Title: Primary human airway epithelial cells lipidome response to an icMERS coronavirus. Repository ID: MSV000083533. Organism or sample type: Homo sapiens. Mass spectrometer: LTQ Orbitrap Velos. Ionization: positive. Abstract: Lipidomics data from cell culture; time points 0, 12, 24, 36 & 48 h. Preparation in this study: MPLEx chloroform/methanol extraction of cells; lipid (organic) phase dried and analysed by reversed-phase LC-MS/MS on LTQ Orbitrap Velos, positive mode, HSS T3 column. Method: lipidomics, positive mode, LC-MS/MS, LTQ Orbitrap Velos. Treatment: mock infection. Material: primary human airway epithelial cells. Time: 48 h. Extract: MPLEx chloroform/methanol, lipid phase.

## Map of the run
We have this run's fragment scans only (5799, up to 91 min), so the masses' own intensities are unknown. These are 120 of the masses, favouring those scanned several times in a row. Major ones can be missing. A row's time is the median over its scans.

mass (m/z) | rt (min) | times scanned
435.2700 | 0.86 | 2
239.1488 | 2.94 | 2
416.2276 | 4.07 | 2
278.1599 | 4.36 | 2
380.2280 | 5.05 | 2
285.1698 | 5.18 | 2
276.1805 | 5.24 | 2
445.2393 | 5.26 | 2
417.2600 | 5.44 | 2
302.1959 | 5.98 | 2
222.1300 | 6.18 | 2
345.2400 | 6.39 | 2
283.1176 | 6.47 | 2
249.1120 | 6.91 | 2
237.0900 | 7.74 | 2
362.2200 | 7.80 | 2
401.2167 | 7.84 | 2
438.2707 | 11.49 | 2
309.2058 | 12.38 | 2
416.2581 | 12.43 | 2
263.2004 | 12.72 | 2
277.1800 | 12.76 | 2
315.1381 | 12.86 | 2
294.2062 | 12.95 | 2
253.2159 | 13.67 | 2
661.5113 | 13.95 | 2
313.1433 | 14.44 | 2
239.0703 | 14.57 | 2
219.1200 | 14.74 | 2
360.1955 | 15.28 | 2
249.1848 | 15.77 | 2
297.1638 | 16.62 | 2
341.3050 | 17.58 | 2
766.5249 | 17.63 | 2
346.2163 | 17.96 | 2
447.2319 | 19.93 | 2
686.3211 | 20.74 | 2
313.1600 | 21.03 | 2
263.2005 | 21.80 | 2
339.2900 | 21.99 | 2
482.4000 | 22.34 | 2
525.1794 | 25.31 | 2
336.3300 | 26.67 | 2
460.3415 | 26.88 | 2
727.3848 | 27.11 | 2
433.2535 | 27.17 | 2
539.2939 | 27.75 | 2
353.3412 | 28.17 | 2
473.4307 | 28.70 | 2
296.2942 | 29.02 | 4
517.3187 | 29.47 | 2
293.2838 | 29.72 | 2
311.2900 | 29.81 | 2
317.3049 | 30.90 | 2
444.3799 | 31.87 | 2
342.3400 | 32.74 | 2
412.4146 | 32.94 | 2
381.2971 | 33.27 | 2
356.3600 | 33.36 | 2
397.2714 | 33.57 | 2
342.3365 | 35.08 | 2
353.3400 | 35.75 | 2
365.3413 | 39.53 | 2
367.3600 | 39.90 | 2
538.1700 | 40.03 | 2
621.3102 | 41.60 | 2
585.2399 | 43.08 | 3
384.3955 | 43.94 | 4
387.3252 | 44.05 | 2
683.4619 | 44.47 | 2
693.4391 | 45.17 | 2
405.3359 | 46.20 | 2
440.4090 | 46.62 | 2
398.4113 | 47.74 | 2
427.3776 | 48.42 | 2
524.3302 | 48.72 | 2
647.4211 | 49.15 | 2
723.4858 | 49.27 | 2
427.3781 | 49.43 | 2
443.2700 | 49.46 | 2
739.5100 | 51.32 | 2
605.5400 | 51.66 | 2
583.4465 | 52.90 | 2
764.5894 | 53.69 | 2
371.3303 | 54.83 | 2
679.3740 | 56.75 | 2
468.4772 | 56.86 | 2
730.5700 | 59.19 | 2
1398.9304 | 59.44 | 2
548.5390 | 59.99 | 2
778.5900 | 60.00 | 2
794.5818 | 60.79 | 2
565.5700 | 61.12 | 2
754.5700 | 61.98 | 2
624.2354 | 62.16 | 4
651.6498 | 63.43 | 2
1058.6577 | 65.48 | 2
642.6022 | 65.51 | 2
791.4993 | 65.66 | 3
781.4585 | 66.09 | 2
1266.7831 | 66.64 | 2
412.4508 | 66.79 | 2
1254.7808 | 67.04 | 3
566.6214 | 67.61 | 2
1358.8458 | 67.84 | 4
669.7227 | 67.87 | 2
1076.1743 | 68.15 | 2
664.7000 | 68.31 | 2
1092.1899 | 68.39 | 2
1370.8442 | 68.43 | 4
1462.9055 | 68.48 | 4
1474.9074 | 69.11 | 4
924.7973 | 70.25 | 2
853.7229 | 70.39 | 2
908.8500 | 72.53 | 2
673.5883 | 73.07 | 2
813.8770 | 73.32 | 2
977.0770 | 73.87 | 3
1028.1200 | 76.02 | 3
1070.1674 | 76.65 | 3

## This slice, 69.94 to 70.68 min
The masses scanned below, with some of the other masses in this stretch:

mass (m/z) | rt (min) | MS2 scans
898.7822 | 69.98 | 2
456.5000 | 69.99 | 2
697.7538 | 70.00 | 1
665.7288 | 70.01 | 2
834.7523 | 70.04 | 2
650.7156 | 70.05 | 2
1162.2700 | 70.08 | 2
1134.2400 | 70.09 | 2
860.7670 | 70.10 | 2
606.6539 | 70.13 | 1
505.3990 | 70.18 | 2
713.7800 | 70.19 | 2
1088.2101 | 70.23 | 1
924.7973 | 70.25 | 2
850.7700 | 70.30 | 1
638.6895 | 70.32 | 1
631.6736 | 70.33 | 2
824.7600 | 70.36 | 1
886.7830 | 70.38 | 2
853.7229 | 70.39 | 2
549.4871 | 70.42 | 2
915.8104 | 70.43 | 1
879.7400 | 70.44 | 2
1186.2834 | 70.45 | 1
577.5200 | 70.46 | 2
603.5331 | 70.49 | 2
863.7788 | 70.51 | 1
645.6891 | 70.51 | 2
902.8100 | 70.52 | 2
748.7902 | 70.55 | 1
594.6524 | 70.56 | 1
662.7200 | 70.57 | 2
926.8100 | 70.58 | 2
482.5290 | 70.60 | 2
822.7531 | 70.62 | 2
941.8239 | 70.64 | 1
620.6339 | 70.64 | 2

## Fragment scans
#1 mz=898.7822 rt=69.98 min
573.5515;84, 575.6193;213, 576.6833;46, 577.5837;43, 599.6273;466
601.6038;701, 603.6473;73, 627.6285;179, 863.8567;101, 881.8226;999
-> Ion formula probably C57H104NO6+. Some main peaks are unassigned, so the spectrum may be mixed.

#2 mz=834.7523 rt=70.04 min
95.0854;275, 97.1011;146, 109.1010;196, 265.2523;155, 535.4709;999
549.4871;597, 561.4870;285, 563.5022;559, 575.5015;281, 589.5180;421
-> triacylglycerol; TG 49:2; C52H96O6; [M+NH4]+.
Peak assignments: m/z 95.0854 C7H11+ | m/z 97.1011 C7H13+ | m/z 109.1010 C8H13+ | m/z 265.2523 C18H33O+ | m/z 535.4709 C34H63O4+ | m/z 549.4871 C35H65O4+ | m/z 561.4870 C36H65O4+ | m/z 563.5022 C36H67O4+ | m/z 575.5015 C37H67O4+ | m/z 589.5180 C38H69O4+

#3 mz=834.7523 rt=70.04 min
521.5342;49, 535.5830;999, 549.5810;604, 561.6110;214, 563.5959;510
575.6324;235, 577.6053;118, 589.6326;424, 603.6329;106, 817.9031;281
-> Ion formula C52H100NO6+; adduct and structure open. A better scan would help confirm this.

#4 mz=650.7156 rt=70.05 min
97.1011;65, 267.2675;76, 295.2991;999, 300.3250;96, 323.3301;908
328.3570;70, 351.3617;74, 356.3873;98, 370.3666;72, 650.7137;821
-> Small ions: 97.1011 C7H13+. Ranked ion formulas (unconfirmed): C44H92NO+, score 0.49. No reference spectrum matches.

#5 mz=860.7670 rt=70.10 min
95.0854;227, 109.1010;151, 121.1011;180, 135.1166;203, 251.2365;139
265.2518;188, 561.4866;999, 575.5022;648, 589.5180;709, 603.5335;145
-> triacylglycerol; TG 51:3; C54H98O6; [M+NH4]+. Only the total of carbons and double bonds is known.
Peak assignments: m/z 95.0854 C7H11+ | m/z 109.1010 C8H13+ | m/z 121.1011 C9H13+ | m/z 135.1166 C10H15+ | m/z 251.2365 C17H31O+ | m/z 265.2518 C18H33O+ | m/z 561.4866 C36H65O4+ | m/z 575.5022 C37H67O4+ | m/z 589.5180 C38H69O4+ | m/z 603.5335 C39H71O4+

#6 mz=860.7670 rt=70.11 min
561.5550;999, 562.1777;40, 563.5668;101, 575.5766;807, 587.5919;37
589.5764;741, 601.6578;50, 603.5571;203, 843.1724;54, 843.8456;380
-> Ion formula C54H102NO6+; adduct and structure open. Class: Glycerolipids. A better scan would help confirm this.
Peak assignments: m/z 575.5766 C39H75O2+ | m/z 603.5571 C36H75O6+

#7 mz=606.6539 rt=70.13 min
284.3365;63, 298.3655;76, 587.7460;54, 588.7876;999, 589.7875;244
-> Reads as inorganic or metal-containing ion. A better scan would help confirm this.

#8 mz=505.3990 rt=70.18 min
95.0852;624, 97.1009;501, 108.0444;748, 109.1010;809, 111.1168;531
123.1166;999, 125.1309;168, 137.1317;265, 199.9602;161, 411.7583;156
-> Ranked ion formulas (unconfirmed): C30H53N2O4+, score 0.84. If right, neutral C30H52N2O4, [M+H]+. Under C30H53N2O4+: peaks explained: 137.1317 C10H17+, 123.1166 C9H15+, 111.1168 C8H15+, 109.1010 C8H13+, 108.0444 C6H6NO+, 97.1009 C7H13+, 95.0852 C7H11+. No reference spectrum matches.

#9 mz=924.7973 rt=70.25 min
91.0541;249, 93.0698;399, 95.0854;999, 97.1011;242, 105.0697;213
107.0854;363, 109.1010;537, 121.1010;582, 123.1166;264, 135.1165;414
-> C59H106NO6+; most likely C59H102O6 as [M+NH4]+. No structure assigned. Class: Glycerolipids.
Peak assignments: m/z 91.0541 C7H7+ | m/z 93.0698 C7H9+ | m/z 95.0854 C7H11+ | m/z 97.1011 C7H13+ | m/z 105.0697 C8H9+ | m/z 107.0854 C8H11+ | m/z 109.1010 C8H13+ | m/z 121.1010 C9H13+ | m/z 123.1166 C9H15+ | m/z 135.1165 C10H15+

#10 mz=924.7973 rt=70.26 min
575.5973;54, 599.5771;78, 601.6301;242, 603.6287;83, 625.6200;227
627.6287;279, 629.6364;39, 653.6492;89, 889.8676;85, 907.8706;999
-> Ion formula probably C59H106NO6+. A better scan would help confirm this. Some main peaks are unassigned, so the spectrum may be mixed.

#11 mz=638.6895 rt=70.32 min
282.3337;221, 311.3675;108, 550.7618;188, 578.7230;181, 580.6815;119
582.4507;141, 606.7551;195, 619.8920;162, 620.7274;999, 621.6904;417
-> Reads as inorganic or metal-containing ion.

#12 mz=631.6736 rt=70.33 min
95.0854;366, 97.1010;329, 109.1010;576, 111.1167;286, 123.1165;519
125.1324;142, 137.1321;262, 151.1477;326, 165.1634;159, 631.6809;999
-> Ranked ion formulas (unconfirmed): C44H87O+, score 0.66. If right, neutral C44H86O, [M+H]+. Under C44H87O+: fragment formulas: 165.1634 C12H21+, 151.1477 C11H19+, 137.1321 C10H17+, 125.1324 C9H17+, 123.1165 C9H15+, 111.1167 C8H15+, 109.1010 C8H13+, 97.1010 C7H13+, 95.0854 C7H11+. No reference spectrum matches.

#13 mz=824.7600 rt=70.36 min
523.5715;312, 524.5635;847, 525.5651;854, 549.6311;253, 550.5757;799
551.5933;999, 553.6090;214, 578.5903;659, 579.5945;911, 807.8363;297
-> Ion formula probably C51H100NO6+. What was isolated is the M+2 isotope of that ion.

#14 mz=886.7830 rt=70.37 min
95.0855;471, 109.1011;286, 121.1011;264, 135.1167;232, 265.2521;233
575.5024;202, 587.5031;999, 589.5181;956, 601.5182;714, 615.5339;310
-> Lipid: TG 53:4 (C56H100O6, [M+NH4]+).
Peak assignments: m/z 95.0855 C7H11+ | m/z 109.1011 C8H13+ | m/z 121.1011 C9H13+ | m/z 135.1167 C10H15+ | m/z 265.2521 C18H33O+ | m/z 575.5024 C37H67O4+ | m/z 587.5031 C38H67O4+ | m/z 589.5181 C38H69O4+ | m/z 601.5182 C39H69O4+ | m/z 615.5339 C40H71O4+

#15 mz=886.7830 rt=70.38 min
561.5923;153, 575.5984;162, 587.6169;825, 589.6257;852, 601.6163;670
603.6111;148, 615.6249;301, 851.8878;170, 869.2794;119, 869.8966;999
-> Ion formula probably C56H104NO6+.

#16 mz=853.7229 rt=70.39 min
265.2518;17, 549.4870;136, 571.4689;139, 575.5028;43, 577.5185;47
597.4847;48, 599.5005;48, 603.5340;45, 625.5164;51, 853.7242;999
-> Ion formula probably C53H98NaO6+.
Peak assignments: m/z 265.2518 C18H33O+ | m/z 597.4847 C37H66NaO4+ | m/z 625.5164 C39H70NaO4+ | m/z 853.7242 C53H98NaO6+ precursor

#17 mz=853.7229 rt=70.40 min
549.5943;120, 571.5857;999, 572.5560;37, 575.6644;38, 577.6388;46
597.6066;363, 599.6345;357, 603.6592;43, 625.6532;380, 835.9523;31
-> Ion formula C53H98NaO6+; adduct and structure open. A better scan would help confirm this.

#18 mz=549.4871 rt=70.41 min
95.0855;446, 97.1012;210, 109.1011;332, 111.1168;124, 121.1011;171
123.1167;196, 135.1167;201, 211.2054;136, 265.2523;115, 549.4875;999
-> Ion formula C35H65O4+; adduct and structure open. Class: Glycerolipids.
Peak assignments: m/z 95.0855 C7H11+ | m/z 97.1012 C7H13+ | m/z 109.1011 C8H13+ | m/z 111.1168 C8H15+ | m/z 121.1011 C9H13+ | m/z 123.1167 C9H15+ | m/z 135.1167 C10H15+ | m/z 211.2054 C14H27O+ | m/z 265.2523 C18H33O+ | m/z 549.4875 C35H65O4+ precursor

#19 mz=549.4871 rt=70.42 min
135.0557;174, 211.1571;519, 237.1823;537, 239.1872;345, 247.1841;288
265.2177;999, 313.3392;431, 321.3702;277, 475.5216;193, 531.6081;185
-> Ion formula C35H65O4+; adduct and structure open. A better scan would help confirm this.

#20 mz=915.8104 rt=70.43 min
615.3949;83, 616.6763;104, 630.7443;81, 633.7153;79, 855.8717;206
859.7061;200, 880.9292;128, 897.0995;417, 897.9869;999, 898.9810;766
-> Ion formula probably C57H107N2O6+. This ion alone may not settle the call. Some main peaks are unassigned, so the spectrum may be mixed.

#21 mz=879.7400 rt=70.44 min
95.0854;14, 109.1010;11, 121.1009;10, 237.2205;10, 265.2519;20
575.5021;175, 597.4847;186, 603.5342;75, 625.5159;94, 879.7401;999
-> C55H100NaO6+; most likely C55H100O6 as [M+Na]+. No structure assigned. Class: Glycerolipids.
Peak assignments: m/z 95.0854 C7H11+ | m/z 109.1010 C8H13+ | m/z 121.1009 C9H13+ | m/z 237.2205 C16H29O+ | m/z 265.2519 C18H33O+ | m/z 879.7401 C55H100NaO6+ precursor

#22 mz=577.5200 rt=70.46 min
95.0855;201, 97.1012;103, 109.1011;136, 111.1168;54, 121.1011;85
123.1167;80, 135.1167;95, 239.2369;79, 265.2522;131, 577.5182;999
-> Ion formula C37H69O4+; adduct and structure open. Class: Glycerolipids.
Peak assignments: m/z 95.0855 C7H11+ | m/z 97.1012 C7H13+ | m/z 109.1011 C8H13+ | m/z 111.1168 C8H15+ | m/z 121.1011 C9H13+ | m/z 123.1167 C9H15+ | m/z 135.1167 C10H15+ | m/z 239.2369 C16H31O+ | m/z 265.2522 C18H33O+ | m/z 577.5182 C37H69O4+ precursor

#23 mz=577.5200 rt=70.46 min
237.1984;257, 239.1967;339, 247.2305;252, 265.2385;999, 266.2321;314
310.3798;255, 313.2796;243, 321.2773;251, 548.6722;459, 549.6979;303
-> Ion formula C37H69O4+; adduct and structure open. A better scan would help confirm this.

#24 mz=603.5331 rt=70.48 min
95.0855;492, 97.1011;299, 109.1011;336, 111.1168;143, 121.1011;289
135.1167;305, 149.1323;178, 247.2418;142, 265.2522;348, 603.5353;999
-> Ion formula C39H71O4+; adduct and structure open. Class: Glycerolipids.
Peak assignments: m/z 95.0855 C7H11+ | m/z 97.1011 C7H13+ | m/z 109.1011 C8H13+ | m/z 111.1168 C8H15+ | m/z 121.1011 C9H13+ | m/z 135.1167 C10H15+ | m/z 149.1323 C11H17+ | m/z 247.2418 C18H31+ | m/z 265.2522 C18H33O+ | m/z 603.5353 C39H71O4+ precursor

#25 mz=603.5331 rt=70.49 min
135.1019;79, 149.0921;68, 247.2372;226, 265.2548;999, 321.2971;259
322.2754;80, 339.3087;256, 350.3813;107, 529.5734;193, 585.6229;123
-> Ion formula probably C39H71O4+.

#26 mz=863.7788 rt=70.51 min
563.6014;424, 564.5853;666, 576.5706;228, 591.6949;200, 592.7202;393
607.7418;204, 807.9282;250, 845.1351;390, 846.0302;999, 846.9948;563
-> Ion formula probably C53H103N2O6+. This ion alone may not settle the call.

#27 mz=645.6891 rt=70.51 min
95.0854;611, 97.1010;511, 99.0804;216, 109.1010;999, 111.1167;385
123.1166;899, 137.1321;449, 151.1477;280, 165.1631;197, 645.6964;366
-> Ion formula probably C45H89O+.
Peak assignments: m/z 95.0854 C7H11+ | m/z 97.1010 C7H13+ | m/z 99.0804 C6H11O+ | m/z 109.1010 C8H13+ | m/z 111.1167 C8H15+ | m/z 123.1166 C9H15+ | m/z 137.1321 C10H17+ | m/z 151.1477 C11H19+ | m/z 165.1631 C12H21+ | m/z 645.6964 C45H89O+ precursor

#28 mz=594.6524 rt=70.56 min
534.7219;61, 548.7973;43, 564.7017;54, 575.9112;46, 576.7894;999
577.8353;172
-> Reads as inorganic or metal-containing ion.

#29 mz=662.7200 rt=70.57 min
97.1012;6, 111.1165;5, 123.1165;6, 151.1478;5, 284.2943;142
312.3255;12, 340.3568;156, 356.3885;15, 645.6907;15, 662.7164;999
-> Ion formula probably C45H92NO+.
Chance of each structure for C45H91NO [M+H]+: CCCCCCCCCCCCCCCCCCCCCCCNC(=O)CCCCCCCCCCCCCCCCCCCCC (in silico) (0.17) | none of these (0.83)
Peak assignments: m/z 284.2943 C18H38NO+ | m/z 312.3255 C20H42NO+ | m/z 340.3568 C22H46NO+ | m/z 356.3885 C23H50NO+ | m/z 645.6907 C45H89O+ (loss of NH3) | m/z 662.7164 C45H92NO+ precursor

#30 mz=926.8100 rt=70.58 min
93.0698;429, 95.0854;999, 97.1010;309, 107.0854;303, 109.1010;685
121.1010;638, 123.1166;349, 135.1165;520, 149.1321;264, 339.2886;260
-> C59H108NO6+; most likely C59H104O6 as [M+NH4]+. No structure assigned. Class: Glycerolipids.
Peak assignments: m/z 93.0698 C7H9+ | m/z 95.0854 C7H11+ | m/z 97.1010 C7H13+ | m/z 107.0854 C8H11+ | m/z 109.1010 C8H13+ | m/z 121.1010 C9H13+ | m/z 123.1166 C9H15+ | m/z 135.1165 C10H15+ | m/z 149.1321 C11H17+ | m/z 339.2886 C21H39O3+

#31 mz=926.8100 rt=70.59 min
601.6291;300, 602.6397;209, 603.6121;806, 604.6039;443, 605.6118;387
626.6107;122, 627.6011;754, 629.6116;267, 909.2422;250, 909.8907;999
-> Ion formula C59H108NO6+; adduct and structure open. A better scan would help confirm this.

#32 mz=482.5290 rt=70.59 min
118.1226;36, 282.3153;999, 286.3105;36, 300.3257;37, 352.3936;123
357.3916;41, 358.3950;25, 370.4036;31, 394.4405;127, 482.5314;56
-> Ion formula C32H68NO+; adduct and structure open.
Peak assignments: m/z 282.3153 C19H40N+ | m/z 352.3936 C24H50N+ | m/z 394.4405 C27H56N+ (loss of C5H12O) | m/z 482.5314 C32H68NO+ precursor

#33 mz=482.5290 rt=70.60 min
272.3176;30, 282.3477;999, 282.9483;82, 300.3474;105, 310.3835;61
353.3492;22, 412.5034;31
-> Ion formula C32H68NO+; adduct and structure open. A better scan would help confirm this. Some main peaks are unassigned, so the spectrum may be mixed.

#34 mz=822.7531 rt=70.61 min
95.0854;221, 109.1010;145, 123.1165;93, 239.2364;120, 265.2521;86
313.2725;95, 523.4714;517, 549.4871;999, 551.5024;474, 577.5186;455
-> Level 3: TG 48:1 | C51H96O6 | [M+NH4]+.
Peak assignments: m/z 95.0854 C7H11+ | m/z 109.1010 C8H13+ | m/z 123.1165 C9H15+ | m/z 239.2364 C16H31O+ | m/z 265.2521 C18H33O+ | m/z 313.2725 C19H37O3+ | m/z 523.4714 C33H63O4+ | m/z 549.4871 C35H65O4+ | m/z 551.5024 C35H67O4+ | m/z 577.5186 C37H69O4+

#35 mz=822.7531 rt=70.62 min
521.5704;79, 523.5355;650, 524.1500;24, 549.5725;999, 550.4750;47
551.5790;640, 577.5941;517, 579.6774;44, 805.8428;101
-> Ion formula C51H100NO6+; adduct and structure open. A better scan would help confirm this.

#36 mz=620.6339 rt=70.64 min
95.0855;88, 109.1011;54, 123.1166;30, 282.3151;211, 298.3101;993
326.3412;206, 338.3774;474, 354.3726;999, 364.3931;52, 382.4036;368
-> Ion formula C41H82NO2+; adduct and structure open.
Peak assignments: m/z 95.0855 C7H11+ | m/z 109.1011 C8H13+ | m/z 282.3151 C19H40N+ | m/z 298.3101 C19H40NO+ | m/z 326.3412 C21H44NO+ | m/z 338.3774 C23H48N+ | m/z 354.3726 C23H48NO+ | m/z 364.3931 C25H50N+ | m/z 382.4036 C25H52NO+

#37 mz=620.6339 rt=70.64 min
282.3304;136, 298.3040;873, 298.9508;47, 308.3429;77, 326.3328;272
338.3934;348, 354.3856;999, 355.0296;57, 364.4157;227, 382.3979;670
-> Likely the lipid Cer 41:0;O2 (C41H83NO3, [M+H-H2O]+).

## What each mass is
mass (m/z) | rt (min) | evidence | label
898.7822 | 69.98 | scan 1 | tentatively C57H104NO6+ (the spectrum may be mixed)
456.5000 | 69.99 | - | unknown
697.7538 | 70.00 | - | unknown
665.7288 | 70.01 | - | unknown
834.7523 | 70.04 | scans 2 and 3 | TG 49:2, C52H96O6 [M+NH4]+
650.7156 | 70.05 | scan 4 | unknown
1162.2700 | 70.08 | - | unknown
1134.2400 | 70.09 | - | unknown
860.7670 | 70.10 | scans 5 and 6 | TG 51:3, C54H98O6 [M+NH4]+
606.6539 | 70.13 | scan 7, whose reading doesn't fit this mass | unknown
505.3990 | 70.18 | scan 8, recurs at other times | unknown (perhaps background, or a peak's tail)
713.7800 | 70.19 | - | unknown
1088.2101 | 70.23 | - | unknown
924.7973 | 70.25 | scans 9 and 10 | probably C59H102O6 [M+NH4]+
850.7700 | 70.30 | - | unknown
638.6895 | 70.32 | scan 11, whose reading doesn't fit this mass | unknown
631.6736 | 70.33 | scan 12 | unknown
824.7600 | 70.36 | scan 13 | perhaps an isotope peak of C51H100NO6+
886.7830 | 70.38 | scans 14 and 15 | TG 53:4, C56H100O6 [M+NH4]+
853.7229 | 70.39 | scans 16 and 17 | tentatively C53H98NaO6+
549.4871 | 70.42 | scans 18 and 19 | C35H65O4+
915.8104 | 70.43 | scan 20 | tentatively C57H107N2O6+ (the spectrum may be mixed)
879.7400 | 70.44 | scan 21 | probably C55H100O6 [M+Na]+
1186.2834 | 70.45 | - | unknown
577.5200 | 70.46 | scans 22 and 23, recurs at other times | C37H69O4+ (perhaps background, or a peak's tail)
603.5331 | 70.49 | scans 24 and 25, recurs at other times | C39H71O4+ (perhaps background, or a peak's tail)
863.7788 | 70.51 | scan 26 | tentatively C53H103N2O6+
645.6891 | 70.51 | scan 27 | tentatively C45H89O+
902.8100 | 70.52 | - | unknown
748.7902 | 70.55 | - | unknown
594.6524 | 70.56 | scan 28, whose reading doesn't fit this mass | unknown
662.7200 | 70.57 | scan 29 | tentatively C45H92NO+
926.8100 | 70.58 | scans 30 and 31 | probably C59H104O6 [M+NH4]+
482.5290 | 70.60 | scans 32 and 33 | C32H68NO+
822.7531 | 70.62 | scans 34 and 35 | TG 48:1, C51H96O6 [M+NH4]+
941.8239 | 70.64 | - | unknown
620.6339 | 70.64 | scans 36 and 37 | likely Cer 41:0;O2, C41H83NO3 [M+H-H2O]+